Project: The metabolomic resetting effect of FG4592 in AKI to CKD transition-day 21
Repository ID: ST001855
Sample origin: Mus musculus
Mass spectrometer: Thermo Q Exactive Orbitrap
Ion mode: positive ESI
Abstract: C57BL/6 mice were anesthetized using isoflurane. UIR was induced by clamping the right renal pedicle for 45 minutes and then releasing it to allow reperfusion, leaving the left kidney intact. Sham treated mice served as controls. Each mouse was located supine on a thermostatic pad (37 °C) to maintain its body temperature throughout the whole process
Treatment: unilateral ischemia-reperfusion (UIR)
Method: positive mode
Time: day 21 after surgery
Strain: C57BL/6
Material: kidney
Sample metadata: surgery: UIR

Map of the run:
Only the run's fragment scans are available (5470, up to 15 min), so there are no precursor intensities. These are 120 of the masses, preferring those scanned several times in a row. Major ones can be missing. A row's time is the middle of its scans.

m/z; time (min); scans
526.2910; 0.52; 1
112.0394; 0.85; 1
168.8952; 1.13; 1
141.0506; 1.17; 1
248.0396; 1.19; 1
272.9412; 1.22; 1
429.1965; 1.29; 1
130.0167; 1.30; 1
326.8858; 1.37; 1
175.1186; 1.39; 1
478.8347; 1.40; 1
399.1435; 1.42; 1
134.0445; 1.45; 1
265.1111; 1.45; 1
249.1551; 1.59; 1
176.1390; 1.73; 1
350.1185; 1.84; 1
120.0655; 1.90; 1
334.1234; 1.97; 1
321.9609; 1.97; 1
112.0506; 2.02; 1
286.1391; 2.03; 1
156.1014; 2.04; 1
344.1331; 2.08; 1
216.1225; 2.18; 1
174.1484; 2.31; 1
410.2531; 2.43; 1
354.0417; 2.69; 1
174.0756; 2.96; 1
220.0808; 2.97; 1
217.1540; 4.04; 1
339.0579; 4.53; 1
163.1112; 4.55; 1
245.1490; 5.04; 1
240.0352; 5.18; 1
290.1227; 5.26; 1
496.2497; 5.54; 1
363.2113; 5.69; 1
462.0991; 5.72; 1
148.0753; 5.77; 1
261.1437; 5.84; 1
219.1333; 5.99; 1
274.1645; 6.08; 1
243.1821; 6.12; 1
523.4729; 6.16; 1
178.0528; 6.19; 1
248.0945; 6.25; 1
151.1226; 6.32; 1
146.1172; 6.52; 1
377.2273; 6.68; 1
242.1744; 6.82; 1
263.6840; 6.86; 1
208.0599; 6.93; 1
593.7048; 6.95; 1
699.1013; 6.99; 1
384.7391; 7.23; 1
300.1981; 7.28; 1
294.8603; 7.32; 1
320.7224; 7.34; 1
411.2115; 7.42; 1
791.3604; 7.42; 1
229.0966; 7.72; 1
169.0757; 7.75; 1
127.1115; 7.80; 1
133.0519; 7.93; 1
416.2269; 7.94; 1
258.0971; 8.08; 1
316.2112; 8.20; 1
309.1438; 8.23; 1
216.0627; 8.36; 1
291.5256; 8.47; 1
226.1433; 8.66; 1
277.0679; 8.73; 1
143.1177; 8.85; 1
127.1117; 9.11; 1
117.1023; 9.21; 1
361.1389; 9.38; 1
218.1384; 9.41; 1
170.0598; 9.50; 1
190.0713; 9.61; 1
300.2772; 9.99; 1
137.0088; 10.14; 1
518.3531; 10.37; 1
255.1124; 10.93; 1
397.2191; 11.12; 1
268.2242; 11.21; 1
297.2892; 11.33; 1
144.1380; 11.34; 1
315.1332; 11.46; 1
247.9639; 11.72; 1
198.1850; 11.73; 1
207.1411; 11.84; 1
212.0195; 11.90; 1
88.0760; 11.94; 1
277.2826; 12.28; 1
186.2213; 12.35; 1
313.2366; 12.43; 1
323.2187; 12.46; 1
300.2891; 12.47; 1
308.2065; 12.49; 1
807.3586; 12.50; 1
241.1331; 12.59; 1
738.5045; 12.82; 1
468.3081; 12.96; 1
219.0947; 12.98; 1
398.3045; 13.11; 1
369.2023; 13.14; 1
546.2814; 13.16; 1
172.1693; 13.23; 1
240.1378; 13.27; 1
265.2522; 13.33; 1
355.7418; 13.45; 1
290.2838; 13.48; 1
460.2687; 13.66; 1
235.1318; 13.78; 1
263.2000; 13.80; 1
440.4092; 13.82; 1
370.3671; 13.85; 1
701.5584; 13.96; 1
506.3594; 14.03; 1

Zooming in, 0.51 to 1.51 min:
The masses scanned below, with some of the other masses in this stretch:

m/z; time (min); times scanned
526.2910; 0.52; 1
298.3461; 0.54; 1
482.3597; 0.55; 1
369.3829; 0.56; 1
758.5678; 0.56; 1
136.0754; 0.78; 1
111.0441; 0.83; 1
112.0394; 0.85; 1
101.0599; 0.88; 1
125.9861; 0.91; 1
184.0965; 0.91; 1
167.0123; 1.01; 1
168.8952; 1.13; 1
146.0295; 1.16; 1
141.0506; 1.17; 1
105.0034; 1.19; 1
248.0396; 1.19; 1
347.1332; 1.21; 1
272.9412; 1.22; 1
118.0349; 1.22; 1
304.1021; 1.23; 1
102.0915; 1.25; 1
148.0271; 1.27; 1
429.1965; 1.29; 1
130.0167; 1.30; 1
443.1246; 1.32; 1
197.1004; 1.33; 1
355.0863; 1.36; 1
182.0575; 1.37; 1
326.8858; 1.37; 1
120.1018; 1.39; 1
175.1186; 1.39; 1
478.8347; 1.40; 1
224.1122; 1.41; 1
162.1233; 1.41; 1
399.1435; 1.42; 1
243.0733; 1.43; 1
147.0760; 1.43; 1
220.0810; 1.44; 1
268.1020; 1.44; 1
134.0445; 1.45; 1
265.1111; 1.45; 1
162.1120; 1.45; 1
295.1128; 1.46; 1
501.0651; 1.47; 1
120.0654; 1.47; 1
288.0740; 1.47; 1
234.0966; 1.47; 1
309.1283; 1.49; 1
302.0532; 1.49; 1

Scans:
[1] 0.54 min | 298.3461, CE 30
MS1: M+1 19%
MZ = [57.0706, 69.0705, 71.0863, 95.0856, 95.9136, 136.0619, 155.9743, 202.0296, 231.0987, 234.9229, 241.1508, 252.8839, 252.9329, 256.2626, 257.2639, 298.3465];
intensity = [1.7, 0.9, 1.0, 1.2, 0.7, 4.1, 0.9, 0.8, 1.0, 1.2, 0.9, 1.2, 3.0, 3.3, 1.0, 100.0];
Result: Fragments with one fitting formula: 95.0856 C7H11+, 69.0705 C5H9+. No formula scored well. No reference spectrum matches.

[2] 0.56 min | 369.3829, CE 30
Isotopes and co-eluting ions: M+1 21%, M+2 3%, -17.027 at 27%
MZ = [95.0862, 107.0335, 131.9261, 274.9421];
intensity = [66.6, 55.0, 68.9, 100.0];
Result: Best ion formula, uncertain: C23H49N2O+. Some main peaks are unassigned, so the spectrum may be mixed.

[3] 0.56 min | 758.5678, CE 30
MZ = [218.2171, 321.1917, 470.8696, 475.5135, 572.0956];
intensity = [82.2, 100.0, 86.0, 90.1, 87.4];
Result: Composition C42H81NO8P+; not identified further.

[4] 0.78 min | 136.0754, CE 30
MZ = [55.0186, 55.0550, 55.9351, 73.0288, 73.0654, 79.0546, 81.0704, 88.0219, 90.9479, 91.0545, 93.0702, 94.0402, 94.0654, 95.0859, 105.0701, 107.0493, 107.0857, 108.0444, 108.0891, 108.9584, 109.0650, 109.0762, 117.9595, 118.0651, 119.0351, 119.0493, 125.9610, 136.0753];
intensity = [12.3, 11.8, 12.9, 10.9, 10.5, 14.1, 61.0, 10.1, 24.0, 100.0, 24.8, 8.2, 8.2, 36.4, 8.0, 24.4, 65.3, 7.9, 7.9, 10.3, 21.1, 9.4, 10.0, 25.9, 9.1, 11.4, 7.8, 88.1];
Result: Composition C8H10NO+; not identified further. This scan alone may not settle the call. The spectrum may be mixed.
Fragment ions: 55.0186 = C3H3O+ loss of C5H7N | 55.0550 = C4H7+ loss of C4H3NO | 79.0546 = C6H7+ loss of C2H3NO | 81.0704 = C6H9+ loss of C2HNO | 91.0545 = C7H7+ loss of CH3NO | 93.0702 = C7H9+ loss of HNCO | 94.0654 = C6H8N+ loss of C2H2O | 107.0493 = C7H7O+ loss of CH3N | 108.0444 = C6H6NO+ loss of C2H4 | 109.0650 = C7H9O+ loss of HCN | 118.0651 = C8H8N+ loss of H2O | 119.0493 = C8H7O+ loss of NH3 | 136.0753 = C8H10NO+ (precursor)

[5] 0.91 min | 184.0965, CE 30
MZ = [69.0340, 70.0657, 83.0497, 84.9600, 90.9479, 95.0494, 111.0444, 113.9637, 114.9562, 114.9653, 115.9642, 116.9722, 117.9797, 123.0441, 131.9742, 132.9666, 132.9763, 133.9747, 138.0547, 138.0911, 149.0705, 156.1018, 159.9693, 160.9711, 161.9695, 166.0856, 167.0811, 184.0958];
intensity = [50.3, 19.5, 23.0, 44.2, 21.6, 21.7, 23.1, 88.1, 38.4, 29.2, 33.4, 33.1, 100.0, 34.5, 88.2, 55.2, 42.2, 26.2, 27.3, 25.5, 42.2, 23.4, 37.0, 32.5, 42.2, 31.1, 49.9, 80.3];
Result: Best ion formula, uncertain: C9H14NO3+. Some main peaks are unassigned, so the spectrum may be mixed. The spectrum may be mixed.

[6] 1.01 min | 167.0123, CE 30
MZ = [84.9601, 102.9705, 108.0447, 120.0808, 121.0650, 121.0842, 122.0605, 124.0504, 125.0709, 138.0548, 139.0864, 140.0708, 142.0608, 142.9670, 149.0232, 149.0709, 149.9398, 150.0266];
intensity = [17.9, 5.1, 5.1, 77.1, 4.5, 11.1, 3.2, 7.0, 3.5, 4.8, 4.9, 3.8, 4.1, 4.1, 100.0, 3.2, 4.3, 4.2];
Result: Reads as inorganic or metal-containing ion. This scan alone may not settle the call. The spectrum may be mixed.

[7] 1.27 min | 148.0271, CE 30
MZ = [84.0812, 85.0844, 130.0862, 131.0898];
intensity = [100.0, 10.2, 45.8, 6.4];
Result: Composition C5H7KN3+; not identified further. Another ion of the same compound would help confirm this. Some main peaks are unassigned, so the spectrum may be mixed. The spectrum may be mixed.

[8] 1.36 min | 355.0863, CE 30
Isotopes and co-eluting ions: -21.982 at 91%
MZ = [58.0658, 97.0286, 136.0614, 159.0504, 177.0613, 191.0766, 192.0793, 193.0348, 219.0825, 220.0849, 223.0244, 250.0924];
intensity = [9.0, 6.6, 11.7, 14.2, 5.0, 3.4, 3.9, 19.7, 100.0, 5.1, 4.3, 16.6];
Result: Precursor loses C6H10O5 to 193.0348. Fragments with one fitting formula: 97.0286 C5H5O2+, 58.0658 C3H8N+. No formula scored well. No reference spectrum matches.

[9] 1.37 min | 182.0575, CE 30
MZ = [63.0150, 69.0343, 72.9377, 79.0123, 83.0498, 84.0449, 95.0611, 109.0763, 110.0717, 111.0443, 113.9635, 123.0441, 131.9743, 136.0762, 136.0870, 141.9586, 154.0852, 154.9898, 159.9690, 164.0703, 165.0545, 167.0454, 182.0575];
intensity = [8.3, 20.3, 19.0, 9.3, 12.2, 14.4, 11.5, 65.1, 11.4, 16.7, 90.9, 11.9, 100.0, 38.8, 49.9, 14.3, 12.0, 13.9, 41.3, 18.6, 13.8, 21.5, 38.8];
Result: Composition C7H13KNO2+; not identified further. Another ion of the same compound would help confirm this. Some main peaks are unassigned, so the spectrum may be mixed. The spectrum may be mixed.

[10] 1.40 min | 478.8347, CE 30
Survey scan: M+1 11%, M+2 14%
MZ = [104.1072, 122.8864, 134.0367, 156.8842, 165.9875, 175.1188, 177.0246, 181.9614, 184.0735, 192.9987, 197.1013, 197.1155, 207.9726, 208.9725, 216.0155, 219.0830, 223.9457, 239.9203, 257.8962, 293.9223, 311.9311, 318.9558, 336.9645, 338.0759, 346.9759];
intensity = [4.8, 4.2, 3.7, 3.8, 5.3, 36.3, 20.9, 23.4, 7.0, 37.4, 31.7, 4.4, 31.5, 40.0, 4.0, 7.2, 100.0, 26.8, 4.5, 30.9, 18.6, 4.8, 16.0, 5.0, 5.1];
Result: Reads as inorganic or metal-containing ion.

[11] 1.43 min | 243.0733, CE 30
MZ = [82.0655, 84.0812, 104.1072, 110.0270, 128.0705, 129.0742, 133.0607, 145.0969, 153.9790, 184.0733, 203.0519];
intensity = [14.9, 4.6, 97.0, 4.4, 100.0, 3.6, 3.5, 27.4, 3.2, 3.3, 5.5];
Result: C6H16N2O6P+; most likely C6H15N2O6P as [M+H]+. No structure assigned. The spectrum may be mixed.
Fragment ions: 82.0655 = C5H8N+ | 84.0812 = C5H10N+ loss of CH6NO6P | 104.1072 = C5H14NO+ loss of CH2NO5P | 128.0705 = C6H10NO2+ | 145.0969 = C6H13N2O2+ loss of H3PO4
Ranked candidates for C6H15N2O6P [M+H]+: 5-phosphonooxy-lysine, NCC(CCC(N)C(=O)O)OP(=O)(O)O, p=44% | 2-deoxystreptamine 4-phosphate, NC1CC(N)C(OP(=O)(O)O)C(O)C1O, p=12% | 2-Deoxystreptamine phosphate, NC1CC(N)C(O)C(OP(=O)(O)O)C1O, p=6% | something else, p=38%

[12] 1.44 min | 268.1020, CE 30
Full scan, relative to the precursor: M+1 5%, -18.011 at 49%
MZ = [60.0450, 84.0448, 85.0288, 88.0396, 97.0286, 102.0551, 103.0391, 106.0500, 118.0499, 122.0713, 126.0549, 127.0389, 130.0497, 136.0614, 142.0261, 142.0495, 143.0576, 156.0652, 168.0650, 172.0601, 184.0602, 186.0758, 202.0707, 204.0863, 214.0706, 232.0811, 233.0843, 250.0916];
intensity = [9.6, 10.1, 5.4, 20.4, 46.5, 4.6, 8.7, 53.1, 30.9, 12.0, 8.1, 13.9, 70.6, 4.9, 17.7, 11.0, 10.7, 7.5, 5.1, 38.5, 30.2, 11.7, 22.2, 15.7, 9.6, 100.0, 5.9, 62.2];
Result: C9H18NO8+; most likely C9H17NO8 as [M+H]+. No structure assigned.
Fragment ions: 60.0450 = C2H6NO+ | 84.0448 = C4H6NO+ loss of C5H12O7 | 85.0288 = C4H5O2+ loss of C5H13NO6 | 88.0396 = C3H6NO2+ loss of C6H12O6 | 97.0286 = C5H5O2+ | 102.0551 = C4H8NO2+ loss of C5H10O6 | 103.0391 = C4H7O3+ loss of C5H11NO5 | 106.0500 = C3H8NO3+ loss of C6H10O5 | 118.0499 = C4H8NO3+ loss of C5H10O5 | 126.0549 = C6H8NO2+ | 127.0389 = C6H7O3+ | 130.0497 = C5H8NO3+ loss of C4H10O5 | 136.0614 = C4H10NO4+ loss of C5H8O4 | 142.0261 = C6H6O4+• | 142.0495 = C6H8NO3+ | 156.0652 = C7H10NO3+ | 168.0650 = C8H10NO3+ | 172.0601 = C7H10NO4+ | 184.0602 = C8H10NO4+ | 186.0758 = C8H12NO4+ | 202.0707 = C8H12NO5+ | 204.0863 = C8H14NO5+ loss of CH2O2 + H2O | 214.0706 = C9H12NO5+ loss of 3 H2O | 232.0811 = C9H14NO6+ loss of 2 H2O | 250.0916 = C9H16NO7+ loss of H2O
Ranked candidates for C9H17NO8 [M+H]+: N-(1-Deoxy-1-fructosyl)serine, O=C(O)C(CO)NCC1(O)OC(CO)C(O)C1O, p=11% | something else, p=89%

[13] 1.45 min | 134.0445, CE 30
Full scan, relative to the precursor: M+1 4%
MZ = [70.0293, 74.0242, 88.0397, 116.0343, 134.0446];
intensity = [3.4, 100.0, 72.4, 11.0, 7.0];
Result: Composition C4H8NO4+; not identified further.
Fragment ions: 74.0242 = C2H4NO2+ loss of C2H4O2 | 88.0397 = C3H6NO2+ loss of CH2O2 | 116.0343 = C4H6NO3+ loss of H2O | 134.0446 = C4H8NO4+ (precursor)

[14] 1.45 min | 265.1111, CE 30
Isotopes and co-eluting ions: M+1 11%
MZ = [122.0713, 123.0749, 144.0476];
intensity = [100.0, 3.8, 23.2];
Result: Composition C12H17N4OS+; not identified further. Class: Diazines.
Fragment ions: 122.0713 = C6H8N3+ loss of C6H9NOS | 144.0476 = C6H10NOS+ loss of C6H7N3

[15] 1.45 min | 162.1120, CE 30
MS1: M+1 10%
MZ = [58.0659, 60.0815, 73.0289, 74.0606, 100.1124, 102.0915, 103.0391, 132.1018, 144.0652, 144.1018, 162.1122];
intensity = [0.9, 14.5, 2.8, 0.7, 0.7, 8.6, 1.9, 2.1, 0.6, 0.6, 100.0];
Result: Composition C7H16NO3+; not identified further.
Fragment ions: 58.0659 = C3H8N+ loss of C4H8O3 | 60.0815 = C3H10N+ loss of C4H6O3 | 73.0289 = C3H5O2+ loss of C4H11NO | 74.0606 = C3H8NO+ loss of C4H8O2 | 100.1124 = C6H14N+ loss of CH2O3 | 102.0915 = C5H12NO+ loss of C2H4O2 | 103.0391 = C4H7O3+ loss of C3H9N | 132.1018 = C6H14NO2+ loss of CH2O | 162.1122 = C7H16NO3+ (precursor)

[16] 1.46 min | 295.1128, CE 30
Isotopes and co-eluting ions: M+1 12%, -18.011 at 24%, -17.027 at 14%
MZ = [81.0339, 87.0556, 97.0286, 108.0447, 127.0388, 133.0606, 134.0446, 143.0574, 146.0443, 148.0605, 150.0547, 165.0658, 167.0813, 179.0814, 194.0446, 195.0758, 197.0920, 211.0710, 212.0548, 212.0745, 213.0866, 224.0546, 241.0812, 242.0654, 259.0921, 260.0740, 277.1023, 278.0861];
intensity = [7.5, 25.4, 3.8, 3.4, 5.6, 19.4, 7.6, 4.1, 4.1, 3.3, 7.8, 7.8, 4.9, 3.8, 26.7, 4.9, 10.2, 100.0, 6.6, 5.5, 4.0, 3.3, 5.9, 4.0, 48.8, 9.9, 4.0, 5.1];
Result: C10H19N2O8+; most likely C10H18N2O8 as [M+H]+. No structure assigned. Class: Carboxylic acids and derivatives.
Fragment ions: 81.0339 = C5H5O+ | 87.0556 = C3H7N2O+ | 127.0388 = C6H7O3+ loss of C4H12N2O5 | 133.0606 = C4H9N2O3+ loss of C6H10O5 | 134.0446 = C4H8NO4+ loss of C6H11NO4 | 146.0443 = C5H8NO4+ loss of C5H11NO4 | 150.0547 = C8H8NO2+ | 165.0658 = C8H9N2O2+ | 167.0813 = C8H11N2O2+ | 194.0446 = C9H8NO4+ | 195.0758 = C9H11N2O3+ | 197.0920 = C9H13N2O3+ | 211.0710 = C9H11N2O4+ | 212.0548 = C9H10NO5+ | 241.0812 = C10H13N2O5+ loss of 3 H2O | 259.0921 = C10H15N2O6+ loss of 2 H2O
Ranked candidates for C10H18N2O8 [M+H]+: Fructose-asparagine, NC(=O)CC(NCC(=O)C(O)C(O)C(O)CO)C(=O)O, p=31% | NC(=O)CC(NCC1(O)OCC(O)C(O)C1O)C(=O)O, p=4% | NC(=O)CC(NC(C=O)C(O)C(O)C(O)CO)C(=O)O (in silico), p=4% | something else, p=61%

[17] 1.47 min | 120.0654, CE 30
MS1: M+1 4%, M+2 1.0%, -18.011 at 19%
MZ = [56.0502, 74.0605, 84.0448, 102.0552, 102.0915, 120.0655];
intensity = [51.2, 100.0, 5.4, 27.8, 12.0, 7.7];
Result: Composition C4H10NO3+; not identified further. Class: Carboxylic acids and derivatives.
Fragment ions: 56.0502 = C3H6N+ loss of CH2O2 + H2O | 74.0605 = C3H8NO+ loss of CH2O2 | 84.0448 = C4H6NO+ loss of 2 H2O | 102.0552 = C4H8NO2+ loss of H2O | 120.0655 = C4H10NO3+ (precursor)

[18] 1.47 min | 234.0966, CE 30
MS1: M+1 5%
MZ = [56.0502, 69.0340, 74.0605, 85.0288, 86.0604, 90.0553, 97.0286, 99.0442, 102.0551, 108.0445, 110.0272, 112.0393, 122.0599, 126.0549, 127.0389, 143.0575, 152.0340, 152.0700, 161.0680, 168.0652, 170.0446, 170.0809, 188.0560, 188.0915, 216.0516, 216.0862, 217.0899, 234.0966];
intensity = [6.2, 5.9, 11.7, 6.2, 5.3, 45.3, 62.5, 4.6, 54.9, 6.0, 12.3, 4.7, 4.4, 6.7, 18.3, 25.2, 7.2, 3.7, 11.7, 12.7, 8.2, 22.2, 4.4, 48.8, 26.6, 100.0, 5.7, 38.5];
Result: Composition C9H16NO6+; not identified further. Class: Carboxylic acids and derivatives.
Fragment ions: 56.0502 = C3H6N+ loss of C6H10O6 | 69.0340 = C4H5O+ loss of C5H11NO5 | 74.0605 = C3H8NO+ loss of C6H8O5 | 85.0288 = C4H5O2+ loss of C5H11NO4 | 86.0604 = C4H8NO+ loss of C5H8O5 | 90.0553 = C3H8NO2+ loss of C6H8O4 | 97.0286 = C5H5O2+ loss of C4H11NO4 | 99.0442 = C5H7O2+ loss of C4H9NO4 | 102.0551 = C4H8NO2+ loss of C5H8O4 | 108.0445 = C6H6NO+ | 112.0393 = C5H6NO2+ loss of C4H10O4 | 122.0599 = C7H8NO+ | 126.0549 = C6H8NO2+ loss of C3H8O4 | 127.0389 = C6H7O3+ loss of C3H9NO3 | 152.0340 = C7H6NO3+ | 168.0652 = C8H10NO3+ | 170.0446 = C7H8NO4+ | 170.0809 = C8H12NO3+ loss of CH2O2 + H2O | 188.0560 = C7H10NO5+ loss of C2H6O | 188.0915 = C8H14NO4+ loss of CH2O2 | 216.0862 = C9H14NO5+ loss of H2O | 234.0966 = C9H16NO6+ (precursor)

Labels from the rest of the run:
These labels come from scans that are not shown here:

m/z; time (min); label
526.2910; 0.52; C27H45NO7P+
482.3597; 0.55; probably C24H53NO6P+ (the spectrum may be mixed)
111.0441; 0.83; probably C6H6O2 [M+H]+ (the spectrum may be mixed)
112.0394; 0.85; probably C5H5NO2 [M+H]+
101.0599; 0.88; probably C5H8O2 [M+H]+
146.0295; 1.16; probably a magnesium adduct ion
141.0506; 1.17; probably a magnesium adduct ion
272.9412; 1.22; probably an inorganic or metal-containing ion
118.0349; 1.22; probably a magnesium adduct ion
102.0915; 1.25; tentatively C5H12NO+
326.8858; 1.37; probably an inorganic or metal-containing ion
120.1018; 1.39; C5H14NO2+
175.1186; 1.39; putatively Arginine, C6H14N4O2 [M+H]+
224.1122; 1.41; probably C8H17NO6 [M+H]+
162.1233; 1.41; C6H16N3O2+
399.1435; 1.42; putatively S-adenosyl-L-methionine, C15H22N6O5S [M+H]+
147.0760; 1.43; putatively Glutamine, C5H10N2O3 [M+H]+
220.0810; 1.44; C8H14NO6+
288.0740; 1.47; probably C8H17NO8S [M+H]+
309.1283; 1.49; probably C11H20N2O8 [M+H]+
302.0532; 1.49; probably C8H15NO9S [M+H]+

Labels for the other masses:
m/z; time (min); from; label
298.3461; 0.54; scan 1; unknown
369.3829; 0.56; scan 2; tentatively C23H49N2O+ (the spectrum may be mixed)
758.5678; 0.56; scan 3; probably C42H81NO8P+
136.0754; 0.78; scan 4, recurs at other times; probably C8H10NO+ (the spectrum may be mixed) (perhaps background, or a peak's tail)
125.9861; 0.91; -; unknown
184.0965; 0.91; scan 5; tentatively C9H14NO3+ (the spectrum may be mixed)
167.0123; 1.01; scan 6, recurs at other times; probably an inorganic or metal-containing ion (perhaps background, or a peak's tail)
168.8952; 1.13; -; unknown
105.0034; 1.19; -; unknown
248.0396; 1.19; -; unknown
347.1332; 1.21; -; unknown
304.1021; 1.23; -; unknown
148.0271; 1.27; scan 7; probably C5H7KN3+ (the spectrum may be mixed)
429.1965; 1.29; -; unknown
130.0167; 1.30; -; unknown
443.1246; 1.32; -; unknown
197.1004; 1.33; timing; probably [M+Na]+ of the molecule that gives 175.1186 (putatively Arginine)
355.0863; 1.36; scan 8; unknown
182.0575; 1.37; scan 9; probably C7H13KNO2+ (the spectrum may be mixed)
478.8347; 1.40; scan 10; probably an inorganic or metal-containing ion
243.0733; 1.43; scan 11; probably C6H15N2O6P [M+H]+ (the spectrum may be mixed)
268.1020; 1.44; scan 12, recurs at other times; probably C9H17NO8 [M+H]+ (perhaps background, or a peak's tail)
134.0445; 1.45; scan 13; C4H8NO4+
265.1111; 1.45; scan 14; C12H17N4OS+
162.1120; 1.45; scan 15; C7H16NO3+
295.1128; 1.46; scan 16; probably C10H18N2O8 [M+H]+
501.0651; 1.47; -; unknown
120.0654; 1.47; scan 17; C4H10NO3+
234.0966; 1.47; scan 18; C9H16NO6+

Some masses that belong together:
- At 1.39 min, 2 masses probably come from one molecule, putatively Arginine (C6H14N4O2): 175.1186 [M+H]+ and 197.1004 [M+Na]+.